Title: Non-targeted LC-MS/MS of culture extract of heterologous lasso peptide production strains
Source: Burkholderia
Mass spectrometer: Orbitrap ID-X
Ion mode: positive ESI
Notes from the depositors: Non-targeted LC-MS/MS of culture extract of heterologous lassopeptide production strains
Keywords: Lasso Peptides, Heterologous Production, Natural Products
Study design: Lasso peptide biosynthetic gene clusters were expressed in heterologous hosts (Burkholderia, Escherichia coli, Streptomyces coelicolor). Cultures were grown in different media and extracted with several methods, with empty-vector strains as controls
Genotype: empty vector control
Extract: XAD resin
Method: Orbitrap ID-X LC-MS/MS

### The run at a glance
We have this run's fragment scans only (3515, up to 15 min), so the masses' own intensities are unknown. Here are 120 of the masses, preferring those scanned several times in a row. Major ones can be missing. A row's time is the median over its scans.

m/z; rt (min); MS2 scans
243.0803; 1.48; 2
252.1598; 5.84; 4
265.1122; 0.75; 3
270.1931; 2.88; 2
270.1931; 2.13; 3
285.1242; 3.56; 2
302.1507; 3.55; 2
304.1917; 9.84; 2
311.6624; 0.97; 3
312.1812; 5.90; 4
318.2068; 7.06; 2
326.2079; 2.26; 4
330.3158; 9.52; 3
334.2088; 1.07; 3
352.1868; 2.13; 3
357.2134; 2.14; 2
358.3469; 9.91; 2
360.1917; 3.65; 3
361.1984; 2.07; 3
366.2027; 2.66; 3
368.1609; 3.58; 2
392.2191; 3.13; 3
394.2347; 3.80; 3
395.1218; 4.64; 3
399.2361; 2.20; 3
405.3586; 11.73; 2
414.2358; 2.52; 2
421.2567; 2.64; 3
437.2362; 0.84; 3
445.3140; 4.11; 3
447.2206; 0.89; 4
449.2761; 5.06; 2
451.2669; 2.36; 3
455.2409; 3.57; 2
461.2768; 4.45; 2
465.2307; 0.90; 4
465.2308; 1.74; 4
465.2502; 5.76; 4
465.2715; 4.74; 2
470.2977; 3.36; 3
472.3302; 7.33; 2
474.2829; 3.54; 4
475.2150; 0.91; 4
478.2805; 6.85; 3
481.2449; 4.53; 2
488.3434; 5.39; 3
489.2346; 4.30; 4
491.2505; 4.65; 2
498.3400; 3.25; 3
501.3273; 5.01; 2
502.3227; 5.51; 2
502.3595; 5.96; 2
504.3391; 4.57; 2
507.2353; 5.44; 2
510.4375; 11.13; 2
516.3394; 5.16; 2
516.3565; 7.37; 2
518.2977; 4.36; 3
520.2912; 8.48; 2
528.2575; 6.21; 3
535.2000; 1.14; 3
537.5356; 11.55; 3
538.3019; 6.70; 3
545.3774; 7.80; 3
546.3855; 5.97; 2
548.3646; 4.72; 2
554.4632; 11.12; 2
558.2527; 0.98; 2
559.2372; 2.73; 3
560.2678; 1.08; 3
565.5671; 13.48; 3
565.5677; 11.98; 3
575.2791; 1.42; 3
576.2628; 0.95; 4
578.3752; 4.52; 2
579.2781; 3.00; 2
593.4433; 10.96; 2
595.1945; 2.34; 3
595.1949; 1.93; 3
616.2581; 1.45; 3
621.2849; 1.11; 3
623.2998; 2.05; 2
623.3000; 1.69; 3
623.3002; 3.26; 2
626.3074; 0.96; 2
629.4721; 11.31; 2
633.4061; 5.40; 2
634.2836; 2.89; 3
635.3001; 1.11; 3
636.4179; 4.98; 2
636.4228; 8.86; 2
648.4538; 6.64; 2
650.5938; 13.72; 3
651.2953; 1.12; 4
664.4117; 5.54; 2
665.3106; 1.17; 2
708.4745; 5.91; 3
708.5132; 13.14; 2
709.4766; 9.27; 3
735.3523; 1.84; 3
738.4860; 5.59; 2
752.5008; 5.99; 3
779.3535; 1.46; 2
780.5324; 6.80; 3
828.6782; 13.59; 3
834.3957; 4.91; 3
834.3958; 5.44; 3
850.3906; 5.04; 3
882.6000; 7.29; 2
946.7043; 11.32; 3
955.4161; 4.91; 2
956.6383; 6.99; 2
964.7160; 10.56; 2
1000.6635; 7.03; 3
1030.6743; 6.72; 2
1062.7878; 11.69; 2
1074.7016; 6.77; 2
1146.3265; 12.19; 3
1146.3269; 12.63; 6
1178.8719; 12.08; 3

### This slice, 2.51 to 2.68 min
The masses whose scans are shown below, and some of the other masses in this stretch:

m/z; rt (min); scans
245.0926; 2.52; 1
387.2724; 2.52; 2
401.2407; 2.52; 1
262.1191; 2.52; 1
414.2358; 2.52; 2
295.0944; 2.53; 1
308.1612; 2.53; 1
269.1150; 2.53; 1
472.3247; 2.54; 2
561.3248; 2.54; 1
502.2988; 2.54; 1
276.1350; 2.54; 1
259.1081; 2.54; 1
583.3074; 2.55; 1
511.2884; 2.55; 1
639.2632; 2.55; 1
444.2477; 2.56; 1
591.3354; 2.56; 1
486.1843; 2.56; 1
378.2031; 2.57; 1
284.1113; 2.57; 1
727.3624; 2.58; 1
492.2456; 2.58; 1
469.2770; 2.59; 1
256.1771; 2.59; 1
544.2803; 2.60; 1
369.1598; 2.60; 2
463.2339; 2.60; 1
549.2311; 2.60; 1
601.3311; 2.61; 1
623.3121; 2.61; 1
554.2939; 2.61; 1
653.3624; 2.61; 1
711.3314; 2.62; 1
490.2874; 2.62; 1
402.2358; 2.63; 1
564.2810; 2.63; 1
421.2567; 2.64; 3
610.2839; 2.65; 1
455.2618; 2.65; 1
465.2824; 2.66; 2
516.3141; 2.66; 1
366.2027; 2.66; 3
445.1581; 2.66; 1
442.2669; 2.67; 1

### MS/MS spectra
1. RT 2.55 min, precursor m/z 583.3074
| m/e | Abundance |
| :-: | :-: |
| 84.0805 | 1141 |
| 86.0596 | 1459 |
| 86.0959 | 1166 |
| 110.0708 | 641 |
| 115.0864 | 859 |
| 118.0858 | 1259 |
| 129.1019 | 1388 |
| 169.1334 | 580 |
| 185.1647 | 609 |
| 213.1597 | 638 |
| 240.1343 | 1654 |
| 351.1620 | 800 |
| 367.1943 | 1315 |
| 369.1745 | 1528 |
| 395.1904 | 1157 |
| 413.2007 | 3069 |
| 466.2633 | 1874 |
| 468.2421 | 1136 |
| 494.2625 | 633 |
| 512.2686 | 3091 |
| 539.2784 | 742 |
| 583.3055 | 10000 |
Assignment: Ion formula probably C24H44N6NaO9+. This ion alone may not settle the call.
Annotated peaks: 583.3055 C24H44N6NaO9+ (precursor) | 539.2784 C22H40N6NaO8+ | 512.2686 C21H39N5NaO8+ | 494.2625 C23H36N5O7+ | 468.2421 C19H35N5NaO7+ | 466.2633 C20H37N5NaO6+ | 395.1904 C16H28N4NaO6+ | 369.1745 C14H26N4NaO6+ | 240.1343 C11H18N3O3+ | 213.1597 C11H21N2O2+ | 185.1647 C10H21N2O+ | 169.1334 C9H17N2O+ | 129.1019 C6H13N2O+ | 118.0858 C5H12NO2+ | 115.0864 C5H11N2O+ | 110.0708 C5H8N3+ | 86.0959 C5H12N+ | 86.0596 C4H8NO+ | 84.0805 C5H10N+

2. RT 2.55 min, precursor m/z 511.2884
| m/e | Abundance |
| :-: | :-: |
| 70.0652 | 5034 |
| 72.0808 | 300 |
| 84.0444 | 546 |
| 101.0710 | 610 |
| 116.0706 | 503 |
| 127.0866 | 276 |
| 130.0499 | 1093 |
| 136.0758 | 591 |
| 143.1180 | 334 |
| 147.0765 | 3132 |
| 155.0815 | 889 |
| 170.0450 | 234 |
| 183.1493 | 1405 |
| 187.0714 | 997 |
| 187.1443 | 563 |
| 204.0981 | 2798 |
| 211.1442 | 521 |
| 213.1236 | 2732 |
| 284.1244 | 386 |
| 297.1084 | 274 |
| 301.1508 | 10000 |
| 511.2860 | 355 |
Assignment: Ion formula probably C23H39N6O7+. This ion alone may not settle the call.
Annotated peaks: 511.2860 C23H39N6O7+ (precursor) | 301.1508 C12H21N4O5+ | 213.1236 C10H17N2O3+ | 211.1442 C11H19N2O2+ | 204.0981 C7H14N3O4+ | 187.1443 C9H19N2O2+ | 187.0714 C7H11N2O4+ | 183.1493 C10H19N2O+ | 155.0815 C7H11N2O2+ | 147.0765 C5H11N2O3+ | 136.0758 C8H10NO+ | 130.0499 C5H8NO3+ | 116.0706 C5H10NO2+ | 101.0710 C4H9N2O+ | 84.0444 C4H6NO+ | 70.0652 C4H8N+

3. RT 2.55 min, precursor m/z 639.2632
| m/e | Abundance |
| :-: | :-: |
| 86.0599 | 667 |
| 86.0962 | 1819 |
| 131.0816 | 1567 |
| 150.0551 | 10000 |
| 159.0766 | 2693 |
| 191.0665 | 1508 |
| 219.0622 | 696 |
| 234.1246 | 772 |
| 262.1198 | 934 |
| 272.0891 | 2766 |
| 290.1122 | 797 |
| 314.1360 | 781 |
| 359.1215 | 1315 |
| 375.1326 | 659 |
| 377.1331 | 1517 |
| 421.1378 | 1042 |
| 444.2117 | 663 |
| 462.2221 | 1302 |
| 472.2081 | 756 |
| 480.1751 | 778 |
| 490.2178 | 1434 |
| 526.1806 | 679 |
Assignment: Fragments with one fitting formula: 159.0766 C6H11N2O3+, 131.0816 C5H11N2O2+, 86.0962 C5H12N+, 86.0599 C4H8NO+. Possible markers: 86.0962 (leucine or isoleucine immonium). Formula: undetermined. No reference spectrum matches.

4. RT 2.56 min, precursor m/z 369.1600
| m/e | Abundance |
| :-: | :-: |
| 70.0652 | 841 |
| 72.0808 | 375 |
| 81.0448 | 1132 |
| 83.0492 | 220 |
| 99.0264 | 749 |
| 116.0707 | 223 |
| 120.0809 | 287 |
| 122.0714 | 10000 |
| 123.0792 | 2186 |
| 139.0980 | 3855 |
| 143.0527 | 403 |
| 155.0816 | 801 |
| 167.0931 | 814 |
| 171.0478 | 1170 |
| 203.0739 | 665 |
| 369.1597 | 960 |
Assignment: Fragments with one fitting formula: 167.0931 C7H11N4O+, 155.0816 C7H11N2O2+, 139.0980 C6H11N4+, 122.0714 C6H8N3+, 81.0448 C4H5N2+, 70.0652 C4H8N+. Formula candidates: C16H25N4O4S+ 0.41. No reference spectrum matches.

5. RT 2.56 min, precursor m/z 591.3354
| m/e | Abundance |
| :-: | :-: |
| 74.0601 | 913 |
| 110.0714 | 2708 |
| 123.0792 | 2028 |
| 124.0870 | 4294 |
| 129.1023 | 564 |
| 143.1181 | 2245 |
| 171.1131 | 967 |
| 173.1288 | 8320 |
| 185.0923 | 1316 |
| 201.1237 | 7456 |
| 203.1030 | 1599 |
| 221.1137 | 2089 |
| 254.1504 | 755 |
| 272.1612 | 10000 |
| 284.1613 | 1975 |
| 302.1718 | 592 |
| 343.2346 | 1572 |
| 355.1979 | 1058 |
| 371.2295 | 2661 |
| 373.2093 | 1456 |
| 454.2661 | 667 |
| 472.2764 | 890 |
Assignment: Formula candidates: C25H47N6O10+ 0.52. The first would be C25H46N6O10 as [M+H]+. If C25H47N6O10+: fragments: 472.2764 C21H38N5O7+, 373.2093 C16H29N4O6+, 371.2295 C17H31N4O5+, 355.1979 C16H27N4O5+, 343.2346 C16H31N4O4+, 302.1718 C13H24N3O5+, 284.1613 C13H22N3O4+, 272.1612 C12H22N3O4+, 254.1504 C12H20N3O3+, 203.1030 C8H15N2O4+, 201.1237 C9H17N2O3+, 185.0923 C8H13N2O3+, 173.1288 C8H17N2O2+, 171.1131 C8H15N2O2+, 143.1181 C7H15N2O+, 129.1023 C6H13N2O+, 124.0870 C6H10N3+, 110.0714 C5H8N3+, 74.0601 C3H8NO+. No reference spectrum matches.

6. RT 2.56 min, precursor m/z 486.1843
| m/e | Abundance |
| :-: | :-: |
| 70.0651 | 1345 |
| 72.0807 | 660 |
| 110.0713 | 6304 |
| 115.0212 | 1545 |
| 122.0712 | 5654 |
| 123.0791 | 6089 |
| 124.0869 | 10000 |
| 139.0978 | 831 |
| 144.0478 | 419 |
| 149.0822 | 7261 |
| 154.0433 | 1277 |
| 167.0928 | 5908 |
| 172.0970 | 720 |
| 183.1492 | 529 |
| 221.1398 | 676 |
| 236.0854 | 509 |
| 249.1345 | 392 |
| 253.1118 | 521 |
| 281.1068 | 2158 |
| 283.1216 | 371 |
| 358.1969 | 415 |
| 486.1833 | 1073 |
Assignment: Fragments with one fitting formula: 172.0970 C8H14NO3+, 167.0928 C7H11N4O+, 149.0822 C7H9N4+, 139.0978 C6H11N4+, 124.0869 C6H10N3+, 122.0712 C6H8N3+, 110.0713 C5H8N3+, 72.0807 C4H10N+, 70.0651 C4H8N+. Possible markers: 110.0713 (histidine immonium). Formula candidates: C20H32N5O5S2+ 0.16. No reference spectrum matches.

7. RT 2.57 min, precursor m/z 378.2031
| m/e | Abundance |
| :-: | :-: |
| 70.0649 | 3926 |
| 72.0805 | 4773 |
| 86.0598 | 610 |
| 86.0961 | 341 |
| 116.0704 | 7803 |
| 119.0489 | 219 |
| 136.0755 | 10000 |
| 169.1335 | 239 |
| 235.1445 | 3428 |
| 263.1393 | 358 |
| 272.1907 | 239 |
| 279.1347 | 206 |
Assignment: C19H28N3O5+; most likely C19H27N3O5 as [M+H]+. No structure assigned.
Annotated peaks: 235.1445 C13H19N2O2+ | 136.0755 C8H10NO+ | 116.0704 C5H10NO2+ | 86.0598 C4H8NO+ | 72.0805 C4H10N+ | 70.0649 C4H8N+
Structure candidates for C19H27N3O5 [M+H]+, most likely first: Val-Tyr-Pro, CC(C)C(N)C(=O)NC(Cc1ccc(O)cc1)C(=O)N1CCCC1C(=O)O (27%) | Tyr-Val-Pro, CC(C)C(NC(=O)C(N)Cc1ccc(O)cc1)C(=O)N1CCCC1C(=O)O (20%) | none of these (53%)

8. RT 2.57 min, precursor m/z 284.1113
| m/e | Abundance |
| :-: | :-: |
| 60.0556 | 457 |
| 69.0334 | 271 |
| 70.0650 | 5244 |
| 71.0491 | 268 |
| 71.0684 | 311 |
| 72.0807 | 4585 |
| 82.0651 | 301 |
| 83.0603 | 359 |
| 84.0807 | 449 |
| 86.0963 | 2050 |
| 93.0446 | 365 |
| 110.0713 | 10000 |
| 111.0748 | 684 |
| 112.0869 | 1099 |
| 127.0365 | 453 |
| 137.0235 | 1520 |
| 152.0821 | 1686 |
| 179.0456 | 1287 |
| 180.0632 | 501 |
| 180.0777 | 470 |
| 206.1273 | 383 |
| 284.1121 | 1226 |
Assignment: Fragments with one fitting formula: 152.0821 C7H10N3O+, 112.0869 C5H10N3+, 110.0713 C5H8N3+, 86.0963 C5H12N+, 72.0807 C4H10N+, 70.0650 C4H8N+. Possible markers: 110.0713 (histidine immonium), 86.0963 (leucine or isoleucine immonium), 70.0650 (proline immonium). Formula: undetermined. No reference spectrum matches.

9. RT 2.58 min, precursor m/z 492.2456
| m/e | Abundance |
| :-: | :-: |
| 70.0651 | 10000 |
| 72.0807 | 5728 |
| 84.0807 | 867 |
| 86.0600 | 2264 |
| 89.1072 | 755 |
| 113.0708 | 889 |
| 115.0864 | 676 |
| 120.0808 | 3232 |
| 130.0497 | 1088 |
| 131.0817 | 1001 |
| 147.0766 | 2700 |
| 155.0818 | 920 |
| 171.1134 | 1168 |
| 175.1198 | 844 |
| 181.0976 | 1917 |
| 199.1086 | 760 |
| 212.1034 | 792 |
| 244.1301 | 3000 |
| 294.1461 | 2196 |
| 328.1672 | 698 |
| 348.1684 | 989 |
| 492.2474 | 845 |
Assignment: Ion formula probably C23H34N5O7+.
Annotated peaks: 492.2474 C23H34N5O7+ (precursor) | 244.1301 C10H18N3O4+ | 212.1034 C9H14N3O3+ | 199.1086 C9H15N2O3+ | 181.0976 C9H13N2O2+ | 175.1198 C6H15N4O2+ | 171.1134 C8H15N2O2+ | 155.0818 C7H11N2O2+ | 147.0766 C5H11N2O3+ | 131.0817 C5H11N2O2+ | 130.0497 C5H8NO3+ | 120.0808 C8H10N+ | 115.0864 C5H11N2O+ | 113.0708 C5H9N2O+ | 89.1072 C4H13N2+ | 86.0600 C4H8NO+ | 84.0807 C5H10N+ | 72.0807 C4H10N+ | 70.0651 C4H8N+

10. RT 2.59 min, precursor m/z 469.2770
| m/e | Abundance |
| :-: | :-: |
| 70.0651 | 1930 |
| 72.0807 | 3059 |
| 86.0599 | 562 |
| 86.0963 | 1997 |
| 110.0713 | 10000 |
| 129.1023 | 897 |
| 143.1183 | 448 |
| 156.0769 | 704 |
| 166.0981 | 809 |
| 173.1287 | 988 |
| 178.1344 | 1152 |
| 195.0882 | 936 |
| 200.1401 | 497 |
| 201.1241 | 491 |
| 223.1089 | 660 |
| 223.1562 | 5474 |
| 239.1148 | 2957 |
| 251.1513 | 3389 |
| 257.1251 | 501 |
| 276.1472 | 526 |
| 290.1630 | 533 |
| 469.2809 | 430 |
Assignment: Ion formula probably C21H37N6O6+.
Annotated peaks: 469.2809 C21H37N6O6+ (precursor) | 257.1251 C10H17N4O4+ | 251.1513 C12H19N4O2+ | 239.1148 C10H15N4O3+ | 223.1562 C11H19N4O+ | 201.1241 C9H17N2O3+ | 200.1401 C9H18N3O2+ | 195.0882 C8H11N4O2+ | 178.1344 C10H16N3+ | 173.1287 C8H17N2O2+ | 166.0981 C8H12N3O+ | 156.0769 C6H10N3O2+ | 143.1183 C7H15N2O+ | 129.1023 C6H13N2O+ | 110.0713 C5H8N3+ | 86.0963 C5H12N+ | 86.0599 C4H8NO+ | 72.0807 C4H10N+ | 70.0651 C4H8N+

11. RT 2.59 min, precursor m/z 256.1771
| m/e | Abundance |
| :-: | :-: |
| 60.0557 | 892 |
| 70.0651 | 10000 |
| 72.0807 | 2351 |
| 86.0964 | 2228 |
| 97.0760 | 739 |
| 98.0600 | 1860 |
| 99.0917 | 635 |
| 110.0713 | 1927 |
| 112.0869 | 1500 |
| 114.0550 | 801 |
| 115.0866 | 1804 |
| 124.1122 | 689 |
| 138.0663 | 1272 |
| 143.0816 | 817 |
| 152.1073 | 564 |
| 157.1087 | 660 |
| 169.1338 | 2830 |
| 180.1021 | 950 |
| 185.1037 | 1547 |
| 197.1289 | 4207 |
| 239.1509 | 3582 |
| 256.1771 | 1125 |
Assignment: Ion formula probably C11H22N5O2+. Likely class: Carboxylic acids and derivatives.
Annotated peaks: 256.1771 C11H22N5O2+ (precursor) | 239.1509 C11H19N4O2+ | 197.1289 C10H17N2O2+ | 185.1037 C7H13N4O2+ | 169.1338 C9H17N2O+ | 157.1087 C6H13N4O+ | 152.1073 C9H14NO+ | 143.0816 C6H11N2O2+ | 138.0663 C6H8N3O+ | 124.1122 C8H14N+ | 115.0866 C5H11N2O+ | 114.0550 C5H8NO2+ | 112.0869 C5H10N3+ | 110.0713 C5H8N3+ | 99.0917 C5H11N2+ | 98.0600 C5H8NO+ | 97.0760 C5H9N2+ | 86.0964 C5H12N+ | 72.0807 C4H10N+ | 70.0651 C4H8N+

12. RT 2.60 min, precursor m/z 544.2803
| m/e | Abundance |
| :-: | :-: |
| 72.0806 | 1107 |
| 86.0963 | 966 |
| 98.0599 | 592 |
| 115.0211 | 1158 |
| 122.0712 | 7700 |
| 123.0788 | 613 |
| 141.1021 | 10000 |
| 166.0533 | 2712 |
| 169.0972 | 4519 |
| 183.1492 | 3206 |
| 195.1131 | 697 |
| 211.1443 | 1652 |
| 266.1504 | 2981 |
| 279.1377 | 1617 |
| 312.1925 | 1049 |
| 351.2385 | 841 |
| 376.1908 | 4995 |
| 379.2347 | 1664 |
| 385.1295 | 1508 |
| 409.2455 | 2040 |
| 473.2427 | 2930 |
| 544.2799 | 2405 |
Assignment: Fragments with one fitting formula: 169.0972 C8H13N2O2+, 141.1021 C7H13N2O+, 122.0712 C6H8N3+, 98.0599 C5H8NO+, 86.0963 C5H12N+, 72.0806 C4H10N+. Formula candidates: C24H42N5O7S+ 0.14. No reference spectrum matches.

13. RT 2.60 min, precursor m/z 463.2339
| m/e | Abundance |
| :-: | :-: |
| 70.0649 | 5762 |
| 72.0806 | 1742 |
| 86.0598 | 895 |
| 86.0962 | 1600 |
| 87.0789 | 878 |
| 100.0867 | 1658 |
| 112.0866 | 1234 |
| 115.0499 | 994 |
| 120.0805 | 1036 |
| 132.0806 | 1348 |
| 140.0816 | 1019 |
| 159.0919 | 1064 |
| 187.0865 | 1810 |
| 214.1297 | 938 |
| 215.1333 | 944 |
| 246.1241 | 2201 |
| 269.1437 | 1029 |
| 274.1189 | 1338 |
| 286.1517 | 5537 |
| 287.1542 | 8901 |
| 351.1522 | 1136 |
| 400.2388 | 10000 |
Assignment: Fragments with one fitting formula: 159.0919 C10H11N2+, 140.0816 C6H10N3O+, 132.0806 C9H10N+, 120.0805 C8H10N+, 115.0499 C4H7N2O2+, 112.0866 C5H10N3+, 100.0867 C4H10N3+, 86.0962 C5H12N+, 86.0598 C4H8NO+, 72.0806 C4H10N+, 70.0649 C4H8N+. Possible markers: 86.0962 (leucine or isoleucine immonium), 70.0649 (proline immonium). Formula candidates: C18H35N6O6S+ 0.16. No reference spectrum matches.

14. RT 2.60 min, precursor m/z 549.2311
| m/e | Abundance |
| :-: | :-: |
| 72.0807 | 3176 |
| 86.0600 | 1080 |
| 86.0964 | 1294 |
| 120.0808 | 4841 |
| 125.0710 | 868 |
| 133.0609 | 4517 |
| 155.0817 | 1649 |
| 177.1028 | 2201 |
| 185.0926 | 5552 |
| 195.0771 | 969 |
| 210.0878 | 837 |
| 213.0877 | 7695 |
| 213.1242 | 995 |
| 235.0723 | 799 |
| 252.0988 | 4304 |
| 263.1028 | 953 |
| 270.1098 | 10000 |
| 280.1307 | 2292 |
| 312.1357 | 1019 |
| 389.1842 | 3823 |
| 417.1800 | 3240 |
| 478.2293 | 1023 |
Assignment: C24H33N6O9+; most likely C24H32N6O9 as [M+H]+. No structure assigned.
Annotated peaks: 478.2293 C22H32N5O7+ | 312.1357 C19H20O4+• | 280.1307 C15H20O5+• | 270.1098 C13H18O6+• | 263.1028 C13H15N2O4+ | 252.0988 C11H14N3O4+ | 213.1242 C10H17N2O3+ | 210.0878 C9H12N3O3+ | 195.0771 C9H11N2O3+ | 185.0926 C8H13N2O3+ | 177.1028 C10H13N2O+ | 155.0817 C7H11N2O2+ | 133.0609 C4H9N2O3+ | 125.0710 C6H9N2O+ | 120.0808 C8H10N+ | 86.0964 C5H12N+ | 86.0600 C4H8NO+ | 72.0807 C4H10N+

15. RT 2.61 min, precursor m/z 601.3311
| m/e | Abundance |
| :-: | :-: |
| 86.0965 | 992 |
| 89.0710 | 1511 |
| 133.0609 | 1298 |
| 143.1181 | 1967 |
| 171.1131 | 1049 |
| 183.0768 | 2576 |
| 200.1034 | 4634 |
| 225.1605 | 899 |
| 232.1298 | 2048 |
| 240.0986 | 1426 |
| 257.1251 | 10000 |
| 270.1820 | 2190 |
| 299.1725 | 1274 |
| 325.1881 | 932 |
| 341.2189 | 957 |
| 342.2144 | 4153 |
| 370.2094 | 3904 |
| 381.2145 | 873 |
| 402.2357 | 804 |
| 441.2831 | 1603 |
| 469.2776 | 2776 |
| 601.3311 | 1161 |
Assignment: Ion formula probably C25H45N8O9+.
Annotated peaks: 601.3311 C25H45N8O9+ (precursor) | 469.2776 C21H37N6O6+ | 441.2831 C20H37N6O5+ | 402.2357 C17H32N5O6+ | 370.2094 C16H28N5O5+ | 342.2144 C15H28N5O4+ | 341.2189 C16H29N4O4+ | 270.1820 C13H24N3O3+ | 225.1605 C12H21N2O2+ | 200.1034 C8H14N3O3+ | 183.0768 C8H11N2O3+ | 171.1131 C8H15N2O2+ | 143.1181 C7H15N2O+ | 133.0609 C4H9N2O3+ | 89.0710 C3H9N2O+ | 86.0965 C5H12N+
Structure candidates for C25H44N8O9 [M+H]+, most likely first: CCCC(NC(=O)C(C)NC(=O)C(C)NC(=O)C(CC(N)=O)NC(=O)C(N)CC(C)C)C(=O)NCC(=O)NCC(=O)O (in silico) (5%) | CC(C)CC(N)C(=O)NCC(=O)NC(C)C(=O)NCC(=O)NCC(=O)NC(C)C(=O)NCC(=O)NC(C(=O)O)C(C)C (4%) | CCC(NC(=O)C(NC(=O)C(CCCNC(=N)N)NC(=O)CCC(=O)O)C(C)CC)C(=O)NC(CCC(=O)O)C(N)=O (in silico) (3%) | none of these (88%)

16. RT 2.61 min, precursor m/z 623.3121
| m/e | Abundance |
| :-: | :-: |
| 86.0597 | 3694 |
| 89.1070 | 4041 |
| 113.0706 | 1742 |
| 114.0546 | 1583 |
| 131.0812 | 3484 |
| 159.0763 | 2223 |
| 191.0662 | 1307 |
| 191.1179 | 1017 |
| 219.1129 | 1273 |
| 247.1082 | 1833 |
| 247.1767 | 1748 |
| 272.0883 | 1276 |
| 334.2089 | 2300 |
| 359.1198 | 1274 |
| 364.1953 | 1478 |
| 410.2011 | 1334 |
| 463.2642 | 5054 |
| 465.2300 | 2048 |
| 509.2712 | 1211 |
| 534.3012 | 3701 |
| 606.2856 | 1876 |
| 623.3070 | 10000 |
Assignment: Precursor loses NH3 to 606.2856. Fragments with one fitting formula: 159.0763 C6H11N2O3+, 131.0812 C5H11N2O2+, 114.0546 C5H8NO2+, 113.0706 C5H9N2O+, 89.1070 C4H13N2+, 86.0597 C4H8NO+. Formula candidates: C30H47N4O8S+ 0.41. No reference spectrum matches.

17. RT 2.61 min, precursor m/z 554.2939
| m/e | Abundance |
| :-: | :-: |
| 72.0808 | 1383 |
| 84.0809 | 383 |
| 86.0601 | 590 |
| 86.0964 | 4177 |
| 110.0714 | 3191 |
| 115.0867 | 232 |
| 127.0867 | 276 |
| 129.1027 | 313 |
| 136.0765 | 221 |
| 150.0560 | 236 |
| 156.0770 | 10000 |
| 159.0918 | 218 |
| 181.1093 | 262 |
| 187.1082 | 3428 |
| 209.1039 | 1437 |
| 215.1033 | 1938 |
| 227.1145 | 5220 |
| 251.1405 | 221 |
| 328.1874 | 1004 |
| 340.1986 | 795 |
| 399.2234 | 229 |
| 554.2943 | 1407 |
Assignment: C24H40N7O8+; most likely C24H39N7O8 as [M+H]+. No structure assigned. Likely class: Carboxylic acids and derivatives.
Annotated peaks: 554.2943 C24H40N7O8+ (precursor) | 340.1986 C15H26N5O4+ | 227.1145 C9H15N4O3+ | 209.1039 C9H13N4O2+ | 187.1082 C8H15N2O3+ | 156.0770 C6H10N3O2+ | 110.0714 C5H8N3+ | 86.0964 C5H12N+ | 86.0601 C4H8NO+ | 72.0808 C4H10N+

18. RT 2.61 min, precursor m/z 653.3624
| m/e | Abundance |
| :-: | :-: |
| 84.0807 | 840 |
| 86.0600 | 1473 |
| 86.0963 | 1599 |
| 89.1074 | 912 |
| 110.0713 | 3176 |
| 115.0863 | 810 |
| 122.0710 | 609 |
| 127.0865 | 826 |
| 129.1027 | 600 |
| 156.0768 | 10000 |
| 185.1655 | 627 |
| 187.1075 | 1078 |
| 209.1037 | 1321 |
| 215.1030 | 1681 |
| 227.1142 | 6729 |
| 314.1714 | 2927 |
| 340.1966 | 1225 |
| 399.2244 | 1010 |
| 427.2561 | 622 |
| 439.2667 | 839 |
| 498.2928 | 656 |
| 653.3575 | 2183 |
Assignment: Fragments with one fitting formula: 156.0768 C6H10N3O2+, 129.1027 C6H13N2O+, 127.0865 C6H11N2O+, 122.0710 C6H8N3+, 115.0863 C5H11N2O+, 110.0713 C5H8N3+, 89.1074 C4H13N2+, 86.0963 C5H12N+, 86.0600 C4H8NO+, 84.0807 C5H10N+. Possible markers: 110.0713 (histidine immonium), 86.0963 (leucine or isoleucine immonium). Formula: undetermined. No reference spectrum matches.

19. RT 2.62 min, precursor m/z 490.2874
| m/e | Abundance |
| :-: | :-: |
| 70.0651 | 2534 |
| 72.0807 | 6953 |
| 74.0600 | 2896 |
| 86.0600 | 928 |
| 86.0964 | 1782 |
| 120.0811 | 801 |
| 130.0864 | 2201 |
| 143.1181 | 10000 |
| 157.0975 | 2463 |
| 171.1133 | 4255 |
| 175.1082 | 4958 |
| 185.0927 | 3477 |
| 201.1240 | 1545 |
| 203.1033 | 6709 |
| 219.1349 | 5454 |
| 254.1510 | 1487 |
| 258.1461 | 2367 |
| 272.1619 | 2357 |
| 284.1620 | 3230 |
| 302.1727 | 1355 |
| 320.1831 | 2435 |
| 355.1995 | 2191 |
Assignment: C21H40N5O8+; most likely C21H39N5O8 as [M+H]+. No structure assigned.
Annotated peaks: 284.1620 C15H24O5+• | 254.1510 C12H20N3O3+ | 219.1349 C9H19N2O4+ | 203.1033 C8H15N2O4+ | 201.1240 C9H17N2O3+ | 185.0927 C8H13N2O3+ | 175.1082 C7H15N2O3+ | 171.1133 C8H15N2O2+ | 157.0975 C7H13N2O2+ | 143.1181 C7H15N2O+ | 130.0864 C6H12NO2+ | 120.0811 C8H10N+ | 86.0964 C5H12N+ | 86.0600 C4H8NO+ | 74.0600 C3H8NO+ | 72.0807 C4H10N+ | 70.0651 C4H8N+

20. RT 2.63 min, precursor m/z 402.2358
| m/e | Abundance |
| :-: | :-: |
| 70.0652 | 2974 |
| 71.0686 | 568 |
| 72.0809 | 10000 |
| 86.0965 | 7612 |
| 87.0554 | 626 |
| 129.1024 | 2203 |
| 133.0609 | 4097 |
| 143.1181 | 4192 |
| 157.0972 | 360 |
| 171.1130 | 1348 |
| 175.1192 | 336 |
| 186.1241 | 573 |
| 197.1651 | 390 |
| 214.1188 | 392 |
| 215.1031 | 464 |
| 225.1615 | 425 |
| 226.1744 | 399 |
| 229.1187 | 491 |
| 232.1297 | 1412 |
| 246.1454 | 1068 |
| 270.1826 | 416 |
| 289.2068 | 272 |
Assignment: C17H32N5O6+; most likely C17H31N5O6 as [M+H]+. No structure assigned.
Annotated peaks: 246.1454 C10H20N3O4+ | 232.1297 C9H18N3O4+ | 229.1187 C10H17N2O4+ | 215.1031 C9H15N2O4+ | 186.1241 C8H16N3O2+ | 171.1130 C8H15N2O2+ | 143.1181 C7H15N2O+ | 133.0609 C4H9N2O3+ | 129.1024 C6H13N2O+ | 87.0554 C3H7N2O+ | 86.0965 C5H12N+ | 72.0809 C4H10N+ | 70.0652 C4H8N+
Structure candidates for C17H31N5O6 [M+H]+, most likely first: CCC(C)C(N)C(=O)NCC(=O)NC(C(=O)NC(CC(N)=O)C(=O)O)C(C)C (in silico) (10%) | CC(C)CC(N)C(=O)NCC(=O)NC(C(=O)NC(CC(N)=O)C(=O)O)C(C)C (in silico) (6%) | none of these (84%)

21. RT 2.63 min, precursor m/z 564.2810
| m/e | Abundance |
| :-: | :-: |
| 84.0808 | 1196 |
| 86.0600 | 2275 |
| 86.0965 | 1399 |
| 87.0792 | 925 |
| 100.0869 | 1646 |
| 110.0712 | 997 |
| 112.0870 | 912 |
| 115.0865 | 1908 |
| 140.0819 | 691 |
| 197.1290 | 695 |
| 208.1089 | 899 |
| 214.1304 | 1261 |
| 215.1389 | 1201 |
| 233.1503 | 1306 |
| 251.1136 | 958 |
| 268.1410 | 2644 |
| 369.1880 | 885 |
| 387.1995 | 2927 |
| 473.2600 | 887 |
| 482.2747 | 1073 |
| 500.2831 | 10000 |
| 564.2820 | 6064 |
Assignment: Fragments with one fitting formula: 140.0819 C6H10N3O+, 115.0865 C5H11N2O+, 112.0870 C5H10N3+, 110.0712 C5H8N3+, 100.0869 C4H10N3+, 86.0965 C5H12N+, 86.0600 C4H8NO+, 84.0808 C5H10N+. Formula: undetermined. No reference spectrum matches.

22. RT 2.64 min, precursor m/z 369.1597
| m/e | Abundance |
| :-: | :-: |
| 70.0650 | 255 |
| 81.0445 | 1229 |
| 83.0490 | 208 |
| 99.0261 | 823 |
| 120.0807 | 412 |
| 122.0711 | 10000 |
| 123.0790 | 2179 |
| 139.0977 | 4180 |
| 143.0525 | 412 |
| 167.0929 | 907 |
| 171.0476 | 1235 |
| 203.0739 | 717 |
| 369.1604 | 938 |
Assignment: Fragments with one fitting formula: 167.0929 C7H11N4O+, 139.0977 C6H11N4+, 122.0711 C6H8N3+, 81.0445 C4H5N2+. Formula candidates: C16H25N4O4S+ 0.41. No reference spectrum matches.

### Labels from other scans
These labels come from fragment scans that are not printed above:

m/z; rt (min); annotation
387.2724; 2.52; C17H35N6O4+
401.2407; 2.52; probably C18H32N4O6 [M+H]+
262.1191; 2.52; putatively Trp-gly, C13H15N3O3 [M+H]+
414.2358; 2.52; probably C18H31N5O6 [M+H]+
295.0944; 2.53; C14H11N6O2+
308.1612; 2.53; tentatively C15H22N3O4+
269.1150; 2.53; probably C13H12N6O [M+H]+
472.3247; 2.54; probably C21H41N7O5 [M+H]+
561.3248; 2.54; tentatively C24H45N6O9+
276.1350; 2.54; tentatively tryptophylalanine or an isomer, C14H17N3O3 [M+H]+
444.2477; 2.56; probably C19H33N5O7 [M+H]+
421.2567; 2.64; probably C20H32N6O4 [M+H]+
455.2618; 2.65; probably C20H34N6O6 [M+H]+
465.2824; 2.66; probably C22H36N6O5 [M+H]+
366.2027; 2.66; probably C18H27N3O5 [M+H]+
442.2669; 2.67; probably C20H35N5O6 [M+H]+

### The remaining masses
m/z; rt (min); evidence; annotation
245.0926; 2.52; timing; probably [M+H-NH3]+ of the molecule that gives 262.1191 (putatively Trp-gly)
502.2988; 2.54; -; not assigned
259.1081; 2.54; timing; probably [M+H-NH3]+ of the molecule that gives 276.1350 (tentatively tryptophylalanine or an isomer)
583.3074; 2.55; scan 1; tentatively C24H44N6NaO9+
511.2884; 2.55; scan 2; tentatively C23H39N6O7+
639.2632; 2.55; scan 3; not assigned
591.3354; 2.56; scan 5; not assigned
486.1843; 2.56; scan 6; not assigned
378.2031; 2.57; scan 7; probably C19H27N3O5 [M+H]+
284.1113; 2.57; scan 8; not assigned
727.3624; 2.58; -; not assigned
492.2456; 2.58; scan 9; tentatively C23H34N5O7+
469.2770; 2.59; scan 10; tentatively C21H37N6O6+
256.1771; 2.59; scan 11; tentatively C11H22N5O2+
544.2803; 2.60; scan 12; not assigned
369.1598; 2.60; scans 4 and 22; not assigned
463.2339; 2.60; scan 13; not assigned
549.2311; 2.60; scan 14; probably C24H32N6O9 [M+H]+
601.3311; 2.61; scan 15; tentatively C25H45N8O9+
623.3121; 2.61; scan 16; not assigned
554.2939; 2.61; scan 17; probably C24H39N7O8 [M+H]+
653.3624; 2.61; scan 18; not assigned
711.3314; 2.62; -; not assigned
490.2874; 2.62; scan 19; probably C21H39N5O8 [M+H]+
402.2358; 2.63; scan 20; probably C17H31N5O6 [M+H]+
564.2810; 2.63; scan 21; not assigned
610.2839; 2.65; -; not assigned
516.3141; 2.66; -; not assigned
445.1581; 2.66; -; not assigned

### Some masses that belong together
- At 2.52 min, 2 masses probably come from one molecule, putatively Trp-gly (C13H15N3O3): 262.1191 [M+H]+ and 245.0926 [M+H-NH3]+.
- At 2.54 min, 2 masses probably come from one molecule, tentatively tryptophylalanine or an isomer (C14H17N3O3): 276.1350 [M+H]+ and 259.1081 [M+H-NH3]+.